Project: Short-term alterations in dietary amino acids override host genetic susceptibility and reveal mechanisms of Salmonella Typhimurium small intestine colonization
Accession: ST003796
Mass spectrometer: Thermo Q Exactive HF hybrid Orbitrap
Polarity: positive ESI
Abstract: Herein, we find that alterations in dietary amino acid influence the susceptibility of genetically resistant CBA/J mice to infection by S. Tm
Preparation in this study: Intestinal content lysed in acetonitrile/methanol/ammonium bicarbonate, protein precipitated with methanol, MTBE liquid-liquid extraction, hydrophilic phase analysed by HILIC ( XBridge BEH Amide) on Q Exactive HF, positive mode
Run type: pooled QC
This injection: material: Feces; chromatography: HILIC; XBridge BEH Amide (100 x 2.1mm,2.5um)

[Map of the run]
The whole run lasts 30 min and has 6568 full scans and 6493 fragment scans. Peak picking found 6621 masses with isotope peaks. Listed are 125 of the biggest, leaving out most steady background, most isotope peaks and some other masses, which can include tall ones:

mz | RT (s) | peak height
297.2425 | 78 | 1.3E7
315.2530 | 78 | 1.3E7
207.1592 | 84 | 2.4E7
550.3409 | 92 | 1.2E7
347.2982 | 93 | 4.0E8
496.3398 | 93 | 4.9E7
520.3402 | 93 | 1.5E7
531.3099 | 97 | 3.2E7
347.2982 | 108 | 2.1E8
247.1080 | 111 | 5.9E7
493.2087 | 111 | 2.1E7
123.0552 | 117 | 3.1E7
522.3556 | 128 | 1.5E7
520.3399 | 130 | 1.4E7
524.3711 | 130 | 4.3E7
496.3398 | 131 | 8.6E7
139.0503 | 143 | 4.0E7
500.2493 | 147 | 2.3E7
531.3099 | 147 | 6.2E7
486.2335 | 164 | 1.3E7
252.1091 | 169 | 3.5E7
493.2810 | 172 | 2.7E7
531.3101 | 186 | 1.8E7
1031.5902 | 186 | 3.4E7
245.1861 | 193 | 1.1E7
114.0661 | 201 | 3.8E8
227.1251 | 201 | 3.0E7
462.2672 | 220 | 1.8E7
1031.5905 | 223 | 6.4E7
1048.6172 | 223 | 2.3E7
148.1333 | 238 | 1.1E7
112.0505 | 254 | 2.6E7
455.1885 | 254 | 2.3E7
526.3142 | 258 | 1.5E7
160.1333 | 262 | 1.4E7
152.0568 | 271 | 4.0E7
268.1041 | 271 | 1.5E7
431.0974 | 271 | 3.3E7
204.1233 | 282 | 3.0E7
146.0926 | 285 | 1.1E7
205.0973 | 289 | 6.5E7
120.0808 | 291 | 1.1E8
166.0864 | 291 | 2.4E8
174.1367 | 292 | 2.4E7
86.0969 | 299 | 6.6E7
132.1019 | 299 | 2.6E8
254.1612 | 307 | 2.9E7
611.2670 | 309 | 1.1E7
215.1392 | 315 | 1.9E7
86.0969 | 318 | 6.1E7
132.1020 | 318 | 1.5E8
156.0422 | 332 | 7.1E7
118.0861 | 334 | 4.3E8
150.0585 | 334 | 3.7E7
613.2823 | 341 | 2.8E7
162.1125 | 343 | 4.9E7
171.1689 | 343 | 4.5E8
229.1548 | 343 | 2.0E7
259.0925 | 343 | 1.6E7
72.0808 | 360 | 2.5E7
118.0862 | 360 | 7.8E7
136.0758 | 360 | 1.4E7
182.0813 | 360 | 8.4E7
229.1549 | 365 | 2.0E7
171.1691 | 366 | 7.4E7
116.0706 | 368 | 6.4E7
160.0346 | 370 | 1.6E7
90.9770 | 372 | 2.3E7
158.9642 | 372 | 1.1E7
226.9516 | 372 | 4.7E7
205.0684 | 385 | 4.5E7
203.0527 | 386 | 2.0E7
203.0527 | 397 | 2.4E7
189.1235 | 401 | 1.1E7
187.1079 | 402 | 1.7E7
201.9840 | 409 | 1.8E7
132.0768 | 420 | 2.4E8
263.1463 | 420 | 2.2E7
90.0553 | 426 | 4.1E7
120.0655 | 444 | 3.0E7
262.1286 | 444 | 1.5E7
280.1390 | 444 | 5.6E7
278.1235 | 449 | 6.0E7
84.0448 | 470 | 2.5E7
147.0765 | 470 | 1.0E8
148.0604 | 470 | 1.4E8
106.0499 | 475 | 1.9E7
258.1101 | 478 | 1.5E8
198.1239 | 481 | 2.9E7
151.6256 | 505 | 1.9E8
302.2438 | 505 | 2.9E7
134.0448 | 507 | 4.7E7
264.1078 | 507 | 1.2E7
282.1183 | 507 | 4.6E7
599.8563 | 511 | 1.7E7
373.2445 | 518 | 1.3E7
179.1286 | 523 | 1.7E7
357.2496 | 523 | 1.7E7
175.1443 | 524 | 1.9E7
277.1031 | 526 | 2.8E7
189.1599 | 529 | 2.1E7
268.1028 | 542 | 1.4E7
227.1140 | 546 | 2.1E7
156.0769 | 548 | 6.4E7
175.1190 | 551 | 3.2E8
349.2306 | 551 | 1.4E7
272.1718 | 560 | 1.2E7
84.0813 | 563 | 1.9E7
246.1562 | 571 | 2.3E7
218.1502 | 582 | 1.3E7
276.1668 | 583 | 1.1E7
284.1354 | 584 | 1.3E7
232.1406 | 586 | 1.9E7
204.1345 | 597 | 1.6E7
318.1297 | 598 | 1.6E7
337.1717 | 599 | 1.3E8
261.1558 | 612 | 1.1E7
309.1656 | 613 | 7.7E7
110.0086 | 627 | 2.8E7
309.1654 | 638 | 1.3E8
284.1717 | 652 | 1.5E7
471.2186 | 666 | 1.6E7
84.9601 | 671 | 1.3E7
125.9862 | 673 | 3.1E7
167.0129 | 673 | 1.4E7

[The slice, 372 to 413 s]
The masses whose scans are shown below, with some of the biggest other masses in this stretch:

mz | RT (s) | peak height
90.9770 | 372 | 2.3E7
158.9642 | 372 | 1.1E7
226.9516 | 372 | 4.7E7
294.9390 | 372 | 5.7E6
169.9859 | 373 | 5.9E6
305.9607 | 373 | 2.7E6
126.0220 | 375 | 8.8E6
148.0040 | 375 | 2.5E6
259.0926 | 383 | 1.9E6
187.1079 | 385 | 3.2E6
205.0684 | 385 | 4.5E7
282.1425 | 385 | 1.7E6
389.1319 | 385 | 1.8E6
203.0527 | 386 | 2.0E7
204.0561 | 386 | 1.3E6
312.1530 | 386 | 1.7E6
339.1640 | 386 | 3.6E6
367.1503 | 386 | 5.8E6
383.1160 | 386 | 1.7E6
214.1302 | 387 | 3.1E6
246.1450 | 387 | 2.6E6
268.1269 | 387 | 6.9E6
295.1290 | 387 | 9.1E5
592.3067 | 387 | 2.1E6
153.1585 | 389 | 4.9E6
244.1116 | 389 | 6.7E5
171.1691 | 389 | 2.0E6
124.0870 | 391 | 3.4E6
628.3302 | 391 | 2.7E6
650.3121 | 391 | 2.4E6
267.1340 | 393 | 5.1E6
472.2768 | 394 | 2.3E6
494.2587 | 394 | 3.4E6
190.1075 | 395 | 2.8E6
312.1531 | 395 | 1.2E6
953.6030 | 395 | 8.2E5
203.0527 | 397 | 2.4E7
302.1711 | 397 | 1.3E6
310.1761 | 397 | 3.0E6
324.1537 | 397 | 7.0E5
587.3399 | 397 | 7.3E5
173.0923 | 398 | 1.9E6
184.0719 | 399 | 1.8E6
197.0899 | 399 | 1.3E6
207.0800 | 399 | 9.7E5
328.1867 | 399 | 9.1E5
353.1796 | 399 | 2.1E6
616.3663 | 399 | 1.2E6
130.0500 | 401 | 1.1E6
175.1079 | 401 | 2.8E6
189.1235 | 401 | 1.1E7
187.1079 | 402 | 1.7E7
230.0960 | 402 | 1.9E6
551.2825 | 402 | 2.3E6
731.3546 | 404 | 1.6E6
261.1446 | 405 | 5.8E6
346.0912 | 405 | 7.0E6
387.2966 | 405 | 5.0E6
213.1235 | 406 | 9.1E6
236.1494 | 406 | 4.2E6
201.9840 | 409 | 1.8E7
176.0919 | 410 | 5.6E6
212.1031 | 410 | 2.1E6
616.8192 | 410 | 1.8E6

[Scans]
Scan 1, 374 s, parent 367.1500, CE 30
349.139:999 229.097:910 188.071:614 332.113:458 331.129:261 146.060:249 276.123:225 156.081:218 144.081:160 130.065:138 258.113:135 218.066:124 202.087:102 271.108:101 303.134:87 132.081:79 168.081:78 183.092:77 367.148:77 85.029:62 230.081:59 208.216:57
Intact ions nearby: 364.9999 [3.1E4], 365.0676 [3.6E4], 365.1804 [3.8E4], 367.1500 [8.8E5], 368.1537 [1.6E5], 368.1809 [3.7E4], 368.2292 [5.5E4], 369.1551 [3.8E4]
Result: [M+H]+ of C17H22N2O7; probably 1-beta-D-Glucopyranosyl-L-tryptophan, NC(Cc1cn(C2OC(CO)C(O)C(O)C2O)c2ccccc12)C(=O)O or a near isomer. (p = 0.85).
Annotated peaks: 367.148 = C17H23N2O7+ (precursor) | 349.139 = C17H21N2O6+ (H2O lost) | 332.113 = C17H18NO6+ (H2O + NH3 lost) | 331.129 = C17H19N2O5+ (2 H2O lost) | 303.134 = C16H19N2O4+ (CH2O2 + H2O lost) | 276.123 = C15H18NO4+ (C2H5NO3 lost) | 271.108 = C15H15N2O3+ | 258.113 = C15H16NO3+ | 230.081 = C13H12NO3+ | 229.097 = C13H13N2O2+ | 218.066 = C8H12NO6+ | 188.071 = C11H10NO2+ | 183.092 = C12H11N2+ | 168.081 = C12H10N+ | 156.081 = C11H10N+ | 146.060 = C9H8NO+ | 144.081 = C10H10N+ | 132.081 = C9H10N+ | 130.065 = C9H8N+ | 85.029 = C4H5O2+

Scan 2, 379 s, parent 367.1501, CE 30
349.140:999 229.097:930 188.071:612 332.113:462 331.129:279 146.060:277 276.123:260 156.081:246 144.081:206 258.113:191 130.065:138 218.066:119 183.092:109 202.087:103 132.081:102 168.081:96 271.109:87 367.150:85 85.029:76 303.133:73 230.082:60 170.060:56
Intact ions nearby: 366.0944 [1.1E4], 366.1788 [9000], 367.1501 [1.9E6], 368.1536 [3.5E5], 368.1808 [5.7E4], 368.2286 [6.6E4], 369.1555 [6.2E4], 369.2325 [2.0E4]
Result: [M+H]+ of C17H22N2O7; probably 1-beta-D-Glucopyranosyl-L-tryptophan, NC(Cc1cn(C2OC(CO)C(O)C(O)C2O)c2ccccc12)C(=O)O or a near isomer. (p = 0.86).
Annotated peaks: 367.150 = C17H23N2O7+ (precursor) | 349.140 = C17H21N2O6+ (H2O lost) | 332.113 = C17H18NO6+ (H2O + NH3 lost) | 331.129 = C17H19N2O5+ (2 H2O lost) | 303.133 = C16H19N2O4+ (CH2O2 + H2O lost) | 276.123 = C15H18NO4+ (C2H5NO3 lost) | 271.109 = C15H15N2O3+ | 258.113 = C15H16NO3+ | 230.082 = C13H12NO3+ | 229.097 = C13H13N2O2+ | 218.066 = C8H12NO6+ | 188.071 = C11H10NO2+ | 183.092 = C12H11N2+ | 170.060 = C11H8NO+ | 168.081 = C12H10N+ | 156.081 = C11H10N+ | 146.060 = C9H8NO+ | 144.081 = C10H10N+ | 132.081 = C9H10N+ | 130.065 = C9H8N+ | 85.029 = C4H5O2+

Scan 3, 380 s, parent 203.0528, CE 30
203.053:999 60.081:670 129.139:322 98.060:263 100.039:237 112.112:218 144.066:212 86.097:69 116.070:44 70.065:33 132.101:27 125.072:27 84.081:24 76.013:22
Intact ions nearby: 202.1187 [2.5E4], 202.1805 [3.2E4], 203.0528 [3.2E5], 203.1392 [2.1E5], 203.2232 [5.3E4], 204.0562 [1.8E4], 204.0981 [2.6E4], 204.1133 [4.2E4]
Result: By mass alone: 100.039 C4H6NO2+, 98.060 C5H8NO+. No confident formula. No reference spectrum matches.

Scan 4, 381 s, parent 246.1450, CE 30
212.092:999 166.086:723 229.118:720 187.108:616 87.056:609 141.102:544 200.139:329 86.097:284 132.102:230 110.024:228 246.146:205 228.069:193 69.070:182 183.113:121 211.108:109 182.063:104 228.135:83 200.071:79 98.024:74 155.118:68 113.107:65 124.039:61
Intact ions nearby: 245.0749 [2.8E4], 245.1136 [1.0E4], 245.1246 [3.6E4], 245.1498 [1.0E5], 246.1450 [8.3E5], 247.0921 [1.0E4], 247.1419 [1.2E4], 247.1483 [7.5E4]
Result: Likely formula C10H19N3O4 ([M+H]+, ion C10H20N3O4+). (p = 0.98). Likely class: Carboxylic acids and derivatives.
Annotated peaks: 246.146 = C10H20N3O4+ (precursor) | 229.118 = C10H17N2O4+ (NH3 lost) | 228.135 = C10H18N3O3+ (H2O lost) | 211.108 = C10H15N2O3+ (H2O + NH3 lost) | 200.139 = C9H18N3O2+ (CH2O2 lost) | 187.108 = C8H15N2O3+ (C2H5NO lost) | 183.113 = C9H15N2O2+ (CH5NO2 lost) | 166.086 = C9H12NO2+ | 155.118 = C8H15N2O+ (C2H5NO3 lost) | 141.102 = C7H13N2O+ | 132.102 = C6H14NO2+ | 124.039 = C6H6NO2+ | 113.107 = C6H13N2+ | 110.024 = C5H4NO2+ | 98.024 = C4H4NO2+ | 87.056 = C3H7N2O+ | 86.097 = C5H12N+ | 69.070 = C5H9+
Candidates for C10H19N3O4 [M+H]+, with the chance of each: 18% Asparaginyl-Isoleucine, CCC(C)C(NC(=O)C(N)CC(N)=O)C(=O)O | 4% Asn-Leu, CC(C)CC(NC(=O)C(N)CC(N)=O)C(=O)O | 78% something else

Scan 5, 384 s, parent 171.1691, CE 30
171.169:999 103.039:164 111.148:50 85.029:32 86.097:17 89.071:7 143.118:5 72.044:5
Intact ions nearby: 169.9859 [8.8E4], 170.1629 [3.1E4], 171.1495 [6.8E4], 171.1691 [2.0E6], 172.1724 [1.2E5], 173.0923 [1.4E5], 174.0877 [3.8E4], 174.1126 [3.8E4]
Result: Neutral losses: C2H4O2 to 111.148. No confident formula. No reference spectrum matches.

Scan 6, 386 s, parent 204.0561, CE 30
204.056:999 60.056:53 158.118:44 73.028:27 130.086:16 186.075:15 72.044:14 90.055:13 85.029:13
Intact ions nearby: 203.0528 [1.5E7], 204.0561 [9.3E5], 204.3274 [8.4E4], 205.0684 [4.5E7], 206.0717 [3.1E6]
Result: No confident formula. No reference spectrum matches.

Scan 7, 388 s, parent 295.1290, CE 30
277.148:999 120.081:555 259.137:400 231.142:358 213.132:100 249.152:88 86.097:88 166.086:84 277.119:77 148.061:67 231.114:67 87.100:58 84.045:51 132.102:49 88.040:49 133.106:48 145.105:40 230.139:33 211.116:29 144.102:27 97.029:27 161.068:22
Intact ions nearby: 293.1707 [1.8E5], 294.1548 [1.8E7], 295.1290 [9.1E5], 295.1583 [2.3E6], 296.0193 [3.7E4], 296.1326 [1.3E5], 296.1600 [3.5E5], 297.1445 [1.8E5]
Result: By mass alone: 166.086 C9H12NO2+, 148.061 C5H10NO4+, 120.081 C8H10N+, 86.097 C5H12N+, 84.045 C4H6NO+. No confident formula. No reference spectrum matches. The spectrum may be mixed.

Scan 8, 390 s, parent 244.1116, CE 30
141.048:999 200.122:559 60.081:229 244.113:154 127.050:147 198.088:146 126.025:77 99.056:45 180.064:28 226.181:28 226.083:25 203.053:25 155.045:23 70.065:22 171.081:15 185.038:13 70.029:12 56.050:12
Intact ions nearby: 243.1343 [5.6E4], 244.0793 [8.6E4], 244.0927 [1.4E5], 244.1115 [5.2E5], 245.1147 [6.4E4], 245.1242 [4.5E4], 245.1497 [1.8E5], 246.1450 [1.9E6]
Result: [M+H]+ of C10H17N3O2S; best candidate, uncertain: S-methyl-ergothioneine, CSc1ncc(CC(C(=O)[O-])[N+](C)(C)C)[nH]1. (p = 0.69). Likely class: Carboxylic acids and derivatives.
Annotated peaks: 244.113 = C10H18N3O2S+ (precursor) | 200.122 = C9H18N3S+ (CO2 lost) | 141.048 = C6H9N2S+ | 127.050 = C5H7N2O2+ | 99.056 = C4H7N2O+ | 60.081 = C3H10N+
Candidates for C10H17N3O2S [M+H]+, with the chance of each: 69% S-methyl-ergothioneine, CSc1ncc(CC(C(=O)[O-])[N+](C)(C)C)[nH]1 | 31% something else

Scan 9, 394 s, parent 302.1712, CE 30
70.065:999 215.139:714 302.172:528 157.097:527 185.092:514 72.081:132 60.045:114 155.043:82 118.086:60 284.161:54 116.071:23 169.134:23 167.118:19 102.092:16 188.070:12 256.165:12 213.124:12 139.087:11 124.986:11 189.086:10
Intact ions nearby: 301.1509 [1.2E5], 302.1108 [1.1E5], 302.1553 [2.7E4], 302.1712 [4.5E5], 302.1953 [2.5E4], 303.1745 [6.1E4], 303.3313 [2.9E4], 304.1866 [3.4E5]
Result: [M+H]+ of C13H23N3O5; probably Ser-Pro-Val, CC(C)C(NC(=O)C1CCCN1C(=O)C(N)CO)C(=O)O or a near isomer. (p = 0.73). Likely class: Carboxylic acids and derivatives.
Annotated peaks: 302.172 = C13H24N3O5+ (precursor) | 284.161 = C13H22N3O4+ (H2O lost) | 215.139 = C10H19N2O3+ (C3H5NO2 lost) | 185.092 = C8H13N2O3+ | 157.097 = C7H13N2O2+ | 118.086 = C5H12NO2+ | 72.081 = C4H10N+ | 70.065 = C4H8N+ | 60.045 = C2H6NO+

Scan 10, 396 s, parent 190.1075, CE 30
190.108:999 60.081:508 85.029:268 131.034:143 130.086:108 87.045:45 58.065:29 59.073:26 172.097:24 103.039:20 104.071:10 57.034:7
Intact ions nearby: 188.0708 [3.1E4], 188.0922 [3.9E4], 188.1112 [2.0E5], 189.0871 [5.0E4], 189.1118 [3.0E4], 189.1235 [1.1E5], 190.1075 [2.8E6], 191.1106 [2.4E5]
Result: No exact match. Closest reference: Carnitine, C[N+](C)(C)CC(O)CC(=O)[O-] ([M+H]+ 162.1125), shifted by +27.9949 (+CO). So [M+H]+ of C8H15NO4. The scaffold is a hypothesis.
Annotated peaks: 190.108 = C8H16NO4+ (precursor) | 131.034 = C5H7O4+ (C3H9N lost) | 130.086 = C6H12NO2+ (C2H4O2 lost) | 103.039 = C4H7O3+ (C4H9NO lost) | 85.029 = C4H5O2+ | 60.081 = C3H10N+ | 58.065 = C3H8N+ | 57.034 = C3H5O+

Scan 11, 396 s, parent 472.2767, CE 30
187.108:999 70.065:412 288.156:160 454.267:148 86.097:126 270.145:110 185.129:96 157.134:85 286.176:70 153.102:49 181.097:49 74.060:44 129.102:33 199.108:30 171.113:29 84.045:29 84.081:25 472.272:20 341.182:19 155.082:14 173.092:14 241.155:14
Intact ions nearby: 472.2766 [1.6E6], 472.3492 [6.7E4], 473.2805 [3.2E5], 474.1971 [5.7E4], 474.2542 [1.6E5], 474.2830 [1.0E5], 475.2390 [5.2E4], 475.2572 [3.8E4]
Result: Likely formula C21H37N5O7 ([M+H]+, ion C21H38N5O7+). (p = 0.92). Likely class: Polypeptides.
Annotated peaks: 472.272 = C21H38N5O7+ (precursor) | 454.267 = C21H36N5O6+ (H2O lost) | 288.156 = C12H22N3O5+ | 286.176 = C13H24N3O4+ | 270.145 = C12H20N3O4+ | 187.108 = C8H15N2O3+ | 185.129 = C9H17N2O2+ | 181.097 = C9H13N2O2+ | 157.134 = C8H17N2O+ | 153.102 = C8H13N2O+ | 86.097 = C5H12N+ | 74.060 = C3H8NO+ | 70.065 = C4H8N+
Candidates for C21H37N5O7 [M+H]+, with the chance of each: 8% CC(C)CC(N)C(=O)NC(C)C(=O)NC(C(=O)N1CCCC1C(=O)NC(C)C(=O)O)C(C)O (in silico) | 3% CCC(C)C(N)C(=O)NC(C)C(=O)NC(C(=O)N1CCCC1C(=O)NC(C)C(=O)O)C(C)O (in silico) | 89% something else

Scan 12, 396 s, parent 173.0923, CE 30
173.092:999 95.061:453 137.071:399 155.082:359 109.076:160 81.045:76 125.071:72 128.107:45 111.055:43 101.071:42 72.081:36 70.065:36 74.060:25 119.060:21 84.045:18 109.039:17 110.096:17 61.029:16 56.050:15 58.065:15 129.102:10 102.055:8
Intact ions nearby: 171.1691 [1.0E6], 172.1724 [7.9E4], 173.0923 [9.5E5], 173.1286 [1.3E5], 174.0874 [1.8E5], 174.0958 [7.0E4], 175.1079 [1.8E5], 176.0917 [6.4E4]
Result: The ion is C7H13N2O3+. (p = 1.00).
Annotated peaks: 173.092 = C7H13N2O3+ (precursor) | 155.082 = C7H11N2O2+ (H2O lost) | 137.071 = C7H9N2O+ (2 H2O lost) | 125.071 = C6H9N2O+ (CH4O2 lost) | 119.060 = C7H7N2+ (3 H2O lost) | 111.055 = C5H7N2O+ (C2H6O2 lost) | 109.076 = C6H9N2+ (CH2O2 + H2O lost) | 101.071 = C4H9N2O+ (C3H4O2 lost) | 95.061 = C5H7N2+ (C2H6O3 lost) | 84.045 = C4H6NO+ (C3H7NO2 lost) | 81.045 = C4H5N2+ (C3H8O3 lost) | 74.060 = C3H8NO+ (C4H5NO2 lost) | 72.081 = C4H10N+ | 70.065 = C4H8N+

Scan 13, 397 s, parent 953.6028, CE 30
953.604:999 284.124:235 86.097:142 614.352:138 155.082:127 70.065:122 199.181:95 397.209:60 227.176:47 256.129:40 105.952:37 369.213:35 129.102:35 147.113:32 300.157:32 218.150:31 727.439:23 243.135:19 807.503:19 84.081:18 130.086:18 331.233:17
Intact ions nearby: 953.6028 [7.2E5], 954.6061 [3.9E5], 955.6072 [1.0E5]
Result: Likely formula C45H80N10O12 ([M+H]+, ion C45H81N10O12+). (p = 0.86).
Annotated peaks: 953.604 = C45H81N10O12+ (precursor) | 727.439 = C37H63N2O12+ | 614.352 = C27H48N7O9+ | 369.213 = C17H29N4O5+ | 331.233 = C11H27N10O2+ | 300.157 = C14H18N7O+ | 284.124 = C12H18N3O5+ | 256.129 = C11H18N3O4+ | 227.176 = C12H23N2O2+ | 218.150 = C9H20N3O3+ | 199.181 = C11H23N2O+ | 155.082 = C7H11N2O2+ | 147.113 = C6H15N2O2+ | 130.086 = C6H12NO2+ | 129.102 = C6H13N2O+ | 86.097 = C5H12N+ | 84.081 = C5H10N+ | 70.065 = C4H8N+

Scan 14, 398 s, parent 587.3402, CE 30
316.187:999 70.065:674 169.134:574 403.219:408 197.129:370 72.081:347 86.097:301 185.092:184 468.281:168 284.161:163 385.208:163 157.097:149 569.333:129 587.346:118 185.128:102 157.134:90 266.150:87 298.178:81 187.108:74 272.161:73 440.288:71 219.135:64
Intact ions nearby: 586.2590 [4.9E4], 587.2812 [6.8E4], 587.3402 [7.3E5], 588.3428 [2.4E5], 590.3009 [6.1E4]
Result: Likely formula C26H46N6O9 ([M+H]+, ion C26H47N6O9+). (p = 0.99).
Annotated peaks: 587.346 = C26H47N6O9+ (precursor) | 468.281 = C22H38N5O6+ | 440.288 = C21H38N5O5+ | 403.219 = C17H31N4O7+ | 385.208 = C17H29N4O6+ | 316.187 = C14H26N3O5+ | 284.161 = C13H22N3O4+ | 272.161 = C12H22N3O4+ | 266.150 = C13H20N3O3+ | 197.129 = C10H17N2O2+ | 187.108 = C8H15N2O3+ | 185.128 = C9H17N2O2+ | 185.092 = C8H13N2O3+ | 169.134 = C9H17N2O+ | 157.134 = C8H17N2O+ | 157.097 = C7H13N2O2+ | 86.097 = C5H12N+ | 72.081 = C4H10N+ | 70.065 = C4H8N+

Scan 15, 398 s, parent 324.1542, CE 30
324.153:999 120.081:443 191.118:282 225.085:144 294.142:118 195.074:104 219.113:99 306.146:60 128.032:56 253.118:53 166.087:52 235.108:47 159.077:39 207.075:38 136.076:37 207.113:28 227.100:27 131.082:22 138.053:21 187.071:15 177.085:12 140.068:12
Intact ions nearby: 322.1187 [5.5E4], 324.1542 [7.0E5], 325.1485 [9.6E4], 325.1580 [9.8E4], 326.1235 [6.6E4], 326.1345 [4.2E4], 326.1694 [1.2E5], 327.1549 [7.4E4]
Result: Elutes with scan 9, and together they fit one molecule, C13H23N3O5, as [M+H]+ there and [M+Na]+ here. That would make the ion C13H23N3NaO5+.
Annotated peaks: 324.153 = C13H23N3NaO5+ (precursor) | 294.142 = C12H21N3NaO4+ (CH2O lost) | 253.118 = C12H17N2O4+ | 235.108 = C12H15N2O3+ | 227.100 = C8H16N2NaO4+ (C5H7NO lost) | 225.085 = C8H14N2NaO4+ (C5H9NO lost) | 219.113 = C12H15N2O2+ | 207.113 = C11H15N2O2+ | 207.075 = C8H12N2NaO3+ | 195.074 = C7H12N2NaO3+ | 191.118 = C11H15N2O+ | 166.087 = C9H12NO2+ | 138.053 = C5H9NNaO2+ | 136.076 = C8H10NO+ | 131.082 = C5H11N2O2+ | 128.032 = C3H7NNaO3+ | 120.081 = C8H10N+

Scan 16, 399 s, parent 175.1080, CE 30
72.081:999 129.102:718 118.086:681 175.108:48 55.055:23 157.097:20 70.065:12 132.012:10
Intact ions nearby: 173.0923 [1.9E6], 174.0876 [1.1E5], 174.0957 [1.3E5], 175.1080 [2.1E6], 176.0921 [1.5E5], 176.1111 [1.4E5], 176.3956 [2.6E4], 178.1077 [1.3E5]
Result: Neutral formula C7H14N2O3 ([M+H]+); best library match Gly-Val, SMILES C(C)(C)C(N=C(O)CN)C(=O)O. Alternative with the same formula: CC(CC(N)=O)NC(C)C(=O)O. Class: Carboxylic acids and derivatives.
Annotated peaks: 175.108 = C7H15N2O3+ (precursor) | 157.097 = C7H13N2O2+ (H2O lost) | 129.102 = C6H13N2O+ (CH2O2 lost) | 118.086 = C5H12NO2+ (C2H3NO lost) | 72.081 = C4H10N+ | 70.065 = C4H8N+ | 55.055 = C4H7+

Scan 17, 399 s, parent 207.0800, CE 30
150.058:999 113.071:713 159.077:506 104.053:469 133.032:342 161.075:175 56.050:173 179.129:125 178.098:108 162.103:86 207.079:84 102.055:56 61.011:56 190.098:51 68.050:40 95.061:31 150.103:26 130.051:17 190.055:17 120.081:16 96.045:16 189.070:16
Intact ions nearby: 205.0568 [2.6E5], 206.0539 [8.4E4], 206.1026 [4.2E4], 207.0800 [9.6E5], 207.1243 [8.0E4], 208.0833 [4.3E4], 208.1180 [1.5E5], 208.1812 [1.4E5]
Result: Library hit: Glycyl-dl-methionine; C7H14N2O3S; [M+H]+; CSCCC(NC(=O)CN)C(=O)O. Isomers are not excluded. (Organic acids and derivatives / Carboxylic acids and derivatives).
Annotated peaks: 207.079 = C7H15N2O3S+ (precursor) | 189.070 = C7H13N2O2S+ (H2O lost) | 161.075 = C6H13N2OS+ (CH2O2 lost) | 159.077 = C6H11N2O3+ (CH4S lost) | 150.058 = C5H12NO2S+ (*NC(CCSC)C(=O)O) | 133.032 = C5H9O2S+ (*C(CCSC)C(=O)O) | 130.051 = C5H8NO3+ (C2H7NS lost) | 113.071 = C5H9N2O+ (C2H6O2S lost) | 104.053 = C4H10NS+ | 102.055 = C4H8NO2+ | 96.045 = C5H6NO+ | 95.061 = C5H7N2+ | 68.050 = C4H6N+ | 61.011 = C2H5S+ | 56.050 = C3H6N+

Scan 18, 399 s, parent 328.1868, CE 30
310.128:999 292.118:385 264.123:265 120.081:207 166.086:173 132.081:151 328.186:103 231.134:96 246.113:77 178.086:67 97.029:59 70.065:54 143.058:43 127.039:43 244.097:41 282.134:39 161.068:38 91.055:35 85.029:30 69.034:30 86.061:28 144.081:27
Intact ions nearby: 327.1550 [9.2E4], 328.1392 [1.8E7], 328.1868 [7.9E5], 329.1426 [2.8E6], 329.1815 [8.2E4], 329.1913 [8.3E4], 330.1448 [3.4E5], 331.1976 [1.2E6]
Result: Best ion formula, uncertain: C15H26N3O5+. This ion alone may not settle the call. Much of the strong signal is not assigned to this ion. The spectrum may be mixed.

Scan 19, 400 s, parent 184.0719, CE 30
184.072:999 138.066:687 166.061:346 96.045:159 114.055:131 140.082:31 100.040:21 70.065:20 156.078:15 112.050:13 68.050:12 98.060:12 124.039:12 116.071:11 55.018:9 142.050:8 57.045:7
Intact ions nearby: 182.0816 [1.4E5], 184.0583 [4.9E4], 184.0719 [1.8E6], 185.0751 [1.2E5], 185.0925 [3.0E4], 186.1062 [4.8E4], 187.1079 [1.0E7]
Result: Likely formula C7H9N3O3 ([M+H]+, ion C7H10N3O3+). (p = 0.96).
Annotated peaks: 184.072 = C7H10N3O3+ (precursor) | 166.061 = C7H8N3O2+ (H2O lost) | 140.082 = C6H10N3O+ (CO2 lost) | 138.066 = C6H8N3O+ (CH2O2 lost) | 114.055 = C5H8NO2+ (C2H2N2O lost) | 96.045 = C5H6NO+ (C2H4N2O2 lost)

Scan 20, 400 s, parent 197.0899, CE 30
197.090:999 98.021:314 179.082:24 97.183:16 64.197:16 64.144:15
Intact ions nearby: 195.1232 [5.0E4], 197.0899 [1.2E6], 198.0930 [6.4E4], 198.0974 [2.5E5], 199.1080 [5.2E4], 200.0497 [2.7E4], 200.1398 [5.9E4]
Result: Appears at about the same time as scan 16, and together they fit one molecule, C7H14N2O3, as [M+H]+ there and [M+Na]+ here. So this ion is probably C7H14N2NaO3+.
Annotated peaks: 197.090 = C7H14N2NaO3+ (precursor) | 98.021 = C2H5NNaO2+ (C5H9NO lost)

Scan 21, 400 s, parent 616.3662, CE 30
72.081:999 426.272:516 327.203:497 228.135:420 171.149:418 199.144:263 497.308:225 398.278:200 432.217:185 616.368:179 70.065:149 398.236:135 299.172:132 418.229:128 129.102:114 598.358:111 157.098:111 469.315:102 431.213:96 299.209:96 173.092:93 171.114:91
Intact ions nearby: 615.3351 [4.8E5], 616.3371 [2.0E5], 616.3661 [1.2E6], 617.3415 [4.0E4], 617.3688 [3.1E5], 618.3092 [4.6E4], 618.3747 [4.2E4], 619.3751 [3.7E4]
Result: Likely formula C27H49N7O9 ([M+H]+, ion C27H50N7O9+). (p = 0.95).
Annotated peaks: 616.368 = C27H50N7O9+ (precursor) | 598.358 = C27H48N7O8+ (H2O lost) | 497.308 = C23H41N6O6+ | 469.315 = C22H41N6O5+ | 431.213 = C18H31N4O8+ | 426.272 = C20H36N5O5+ | 418.229 = C17H32N5O7+ | 398.236 = C13H32N7O7+ | 327.203 = C15H27N4O4+ | 299.209 = C14H27N4O3+ | 299.172 = C13H23N4O4+ | 228.135 = C10H18N3O3+ | 199.144 = C10H19N2O2+ | 173.092 = C7H13N2O3+ | 171.149 = C9H19N2O+ | 171.114 = C8H15N2O2+ | 157.098 = C7H13N2O2+ | 129.102 = C6H13N2O+ | 72.081 = C4H10N+ | 70.065 = C4H8N+
Candidates for C27H49N7O9 [M+H]+, with the chance of each: 11% CC(NC(=O)C(NC(=O)CNC(=O)C(C)NC(=O)C(NC(=O)C(N)C(C)C)C(C)C)C(C)C)C(=O)NC(C(=O)O)C(C)O (in silico) | 89% something else

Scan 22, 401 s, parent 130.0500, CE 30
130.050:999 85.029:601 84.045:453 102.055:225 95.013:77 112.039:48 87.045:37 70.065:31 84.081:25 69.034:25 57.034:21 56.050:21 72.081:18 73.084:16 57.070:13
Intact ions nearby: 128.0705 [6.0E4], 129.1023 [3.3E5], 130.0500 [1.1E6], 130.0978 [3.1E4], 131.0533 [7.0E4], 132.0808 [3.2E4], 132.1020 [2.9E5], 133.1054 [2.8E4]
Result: The ion is C5H8NO3+. Possibly formed in the source. (p = 0.99).
Annotated peaks: 130.050 = C5H8NO3+ (precursor) | 112.039 = C5H6NO2+ (H2O lost) | 102.055 = C4H8NO2+ (CO lost) | 95.013 = C5H3O2+ (H2O + NH3 lost) | 87.045 = C4H7O2+ (HNCO lost) | 85.029 = C4H5O2+ (CH3NO lost) | 84.045 = C4H6NO+ (CH2O2 lost) | 69.034 = C4H5O+ (CH3NO2 lost)

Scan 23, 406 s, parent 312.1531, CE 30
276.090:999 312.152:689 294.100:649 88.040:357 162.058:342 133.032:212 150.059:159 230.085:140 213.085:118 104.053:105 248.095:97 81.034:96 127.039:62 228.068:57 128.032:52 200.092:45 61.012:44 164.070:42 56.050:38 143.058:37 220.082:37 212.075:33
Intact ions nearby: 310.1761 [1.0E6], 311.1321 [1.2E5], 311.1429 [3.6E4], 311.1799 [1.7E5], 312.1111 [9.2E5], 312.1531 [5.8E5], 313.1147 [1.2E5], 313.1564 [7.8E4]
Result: The ion is C12H23N3NaO5+. This ion alone may not settle the call. Much of the strong signal is not assigned to this ion. The spectrum may be mixed.

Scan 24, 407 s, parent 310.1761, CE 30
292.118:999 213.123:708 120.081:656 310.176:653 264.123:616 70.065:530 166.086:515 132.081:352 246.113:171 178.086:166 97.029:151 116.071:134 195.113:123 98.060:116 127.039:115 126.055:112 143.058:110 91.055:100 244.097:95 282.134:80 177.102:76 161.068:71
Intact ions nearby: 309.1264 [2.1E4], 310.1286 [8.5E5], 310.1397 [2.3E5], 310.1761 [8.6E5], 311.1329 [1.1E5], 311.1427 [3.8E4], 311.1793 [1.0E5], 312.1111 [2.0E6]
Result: The ion is C15H24N3O4+. (p = 0.99) The spectrum may be mixed.
Annotated peaks: 310.176 = C15H24N3O4+ (precursor) | 264.123 = C14H18NO4+ (CH6N2 lost) | 246.113 = C14H16NO3+ | 213.123 = C10H17N2O3+ (C5H7NO lost) | 195.113 = C10H15N2O2+ | 178.086 = C10H12NO2+ | 177.102 = C10H13N2O+ | 166.086 = C9H12NO2+ | 132.081 = C9H10N+ | 127.039 = C6H7O3+ | 126.055 = C6H8NO2+ | 120.081 = C8H10N+ | 116.071 = C5H10NO2+ | 98.060 = C5H8NO+ | 97.029 = C5H5O2+ | 91.055 = C7H7+ | 70.065 = C4H8N+

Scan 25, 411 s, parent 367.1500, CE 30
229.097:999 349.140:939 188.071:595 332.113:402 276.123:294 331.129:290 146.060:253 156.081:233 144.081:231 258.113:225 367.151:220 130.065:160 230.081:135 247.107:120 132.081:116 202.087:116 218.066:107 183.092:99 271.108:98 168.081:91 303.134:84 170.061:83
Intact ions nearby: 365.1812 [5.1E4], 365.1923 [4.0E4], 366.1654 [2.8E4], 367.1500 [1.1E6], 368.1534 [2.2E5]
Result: [M+H]+ of C17H22N2O7; probably 1-beta-D-Glucopyranosyl-L-tryptophan, NC(Cc1cn(C2OC(CO)C(O)C(O)C2O)c2ccccc12)C(=O)O or a near isomer. (p = 0.85).
Annotated peaks: 367.151 = C17H23N2O7+ (precursor) | 349.140 = C17H21N2O6+ (H2O lost) | 332.113 = C17H18NO6+ (H2O + NH3 lost) | 331.129 = C17H19N2O5+ (2 H2O lost) | 303.134 = C16H19N2O4+ (CH2O2 + H2O lost) | 276.123 = C15H18NO4+ (C2H5NO3 lost) | 271.108 = C15H15N2O3+ | 258.113 = C15H16NO3+ | 230.081 = C13H12NO3+ | 229.097 = C13H13N2O2+ | 218.066 = C8H12NO6+ | 202.087 = C12H12NO2+ | 188.071 = C11H10NO2+ | 183.092 = C12H11N2+ | 170.061 = C11H8NO+ | 168.081 = C12H10N+ | 156.081 = C11H10N+ | 146.060 = C9H8NO+ | 144.081 = C10H10N+ | 132.081 = C9H10N+ | 130.065 = C9H8N+

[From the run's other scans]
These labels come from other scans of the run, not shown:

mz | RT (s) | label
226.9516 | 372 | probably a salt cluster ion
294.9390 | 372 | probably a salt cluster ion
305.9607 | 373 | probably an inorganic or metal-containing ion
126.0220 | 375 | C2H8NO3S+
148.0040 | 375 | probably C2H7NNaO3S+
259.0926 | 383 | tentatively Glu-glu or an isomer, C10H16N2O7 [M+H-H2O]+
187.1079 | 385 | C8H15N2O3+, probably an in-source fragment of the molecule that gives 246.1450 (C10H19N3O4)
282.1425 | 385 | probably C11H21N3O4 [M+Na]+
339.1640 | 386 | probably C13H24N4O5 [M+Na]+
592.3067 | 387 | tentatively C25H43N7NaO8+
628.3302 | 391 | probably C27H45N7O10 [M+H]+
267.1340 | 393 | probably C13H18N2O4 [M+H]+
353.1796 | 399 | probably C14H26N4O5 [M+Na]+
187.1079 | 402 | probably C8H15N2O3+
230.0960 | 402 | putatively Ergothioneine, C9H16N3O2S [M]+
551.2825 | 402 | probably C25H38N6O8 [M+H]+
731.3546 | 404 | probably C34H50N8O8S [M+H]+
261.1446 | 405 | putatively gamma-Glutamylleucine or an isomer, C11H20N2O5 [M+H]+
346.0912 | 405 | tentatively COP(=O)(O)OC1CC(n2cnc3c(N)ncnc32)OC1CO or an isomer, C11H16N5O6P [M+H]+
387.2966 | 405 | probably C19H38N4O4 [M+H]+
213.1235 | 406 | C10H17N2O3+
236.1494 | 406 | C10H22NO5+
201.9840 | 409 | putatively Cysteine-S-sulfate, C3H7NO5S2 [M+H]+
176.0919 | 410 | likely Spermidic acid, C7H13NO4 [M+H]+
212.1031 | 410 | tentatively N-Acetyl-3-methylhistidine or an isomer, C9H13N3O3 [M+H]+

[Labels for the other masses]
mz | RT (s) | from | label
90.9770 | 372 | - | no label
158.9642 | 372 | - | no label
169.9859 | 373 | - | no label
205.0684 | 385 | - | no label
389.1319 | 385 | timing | probably [M+Na]+ of the molecule that gives 367.1503 (likely 1-beta-D-Glucopyranosyl-L-tryptophan or an isomer)
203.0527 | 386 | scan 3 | no label
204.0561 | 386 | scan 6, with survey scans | probably an isotope peak of 203.0527
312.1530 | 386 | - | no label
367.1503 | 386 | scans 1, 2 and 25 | likely 1-beta-D-Glucopyranosyl-L-tryptophan or an isomer, C17H22N2O7 [M+H]+
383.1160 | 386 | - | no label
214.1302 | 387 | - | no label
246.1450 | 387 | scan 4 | probably C10H19N3O4 [M+H]+
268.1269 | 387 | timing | probably [M+Na]+ of the molecule that gives 246.1450 (C10H19N3O4)
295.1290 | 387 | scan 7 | no label
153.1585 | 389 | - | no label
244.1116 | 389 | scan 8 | tentatively S-methyl-ergothioneine, C10H17N3O2S [M+H]+
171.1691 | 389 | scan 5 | no label
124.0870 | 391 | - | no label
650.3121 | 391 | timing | probably [M+Na]+ of the molecule that gives 628.3302 (C27H45N7O10)
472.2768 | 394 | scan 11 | probably C21H37N5O7 [M+H]+
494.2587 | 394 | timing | probably [M+Na]+ of the molecule that gives 472.2768 (C21H37N5O7)
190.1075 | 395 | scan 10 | probably C8H15NO4 [M+H]+
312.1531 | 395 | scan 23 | probably C12H23N3NaO5+ (the spectrum may be mixed)
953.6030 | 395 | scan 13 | probably C45H80N10O12 [M+H]+
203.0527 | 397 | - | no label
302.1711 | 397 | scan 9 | likely Ser-Pro-Val or an isomer, C13H23N3O5 [M+H]+
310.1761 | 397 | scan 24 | C15H24N3O4+ (the spectrum may be mixed)
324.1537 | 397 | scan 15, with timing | probably [M+Na]+ of the molecule that gives 302.1711 (likely Ser-Pro-Val or an isomer)
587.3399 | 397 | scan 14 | probably C26H46N6O9 [M+H]+
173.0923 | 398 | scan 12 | C7H13N2O3+
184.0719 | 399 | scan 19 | probably C7H9N3O3 [M+H]+
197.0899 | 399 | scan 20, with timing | probably [M+Na]+ of the molecule that gives 175.1079 (putatively Gly-Val or an isomer)
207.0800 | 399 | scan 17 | putatively Glycyl-dl-methionine, C7H14N2O3S [M+H]+
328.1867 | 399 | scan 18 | tentatively C15H26N3O5+ (the spectrum may be mixed)
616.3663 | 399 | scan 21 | probably C27H49N7O9 [M+H]+
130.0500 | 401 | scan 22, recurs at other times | C5H8NO3+ (perhaps background, or a peak's tail)
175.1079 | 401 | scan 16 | putatively Gly-Val or an isomer, C7H14N2O3 [M+H]+
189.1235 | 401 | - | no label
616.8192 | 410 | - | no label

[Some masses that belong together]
- At 386 s, 2 masses probably come from one molecule, likely 1-beta-D-Glucopyranosyl-L-tryptophan or an isomer (C17H22N2O7): 367.1503 [M+H]+ and 389.1319 [M+Na]+.
- At 387 s, 3 masses probably come from one molecule, C10H19N3O4: 246.1450 [M+H]+, 268.1269 [M+Na]+ and 187.1079 fragment.
- At 391 s, 2 masses probably come from one molecule, C27H45N7O10: 628.3302 [M+H]+ and 650.3121 [M+Na]+.
- At 394 s, 2 masses probably come from one molecule, C21H37N5O7: 472.2768 [M+H]+ and 494.2587 [M+Na]+.
- At 397 s, 2 masses probably come from one molecule, likely Ser-Pro-Val or an isomer (C13H23N3O5): 302.1711 [M+H]+ and 324.1537 [M+Na]+.
- At 401 s, 2 masses probably come from one molecule, putatively Gly-Val or an isomer (C7H14N2O3): 175.1079 [M+H]+ and 197.0899 [M+Na]+.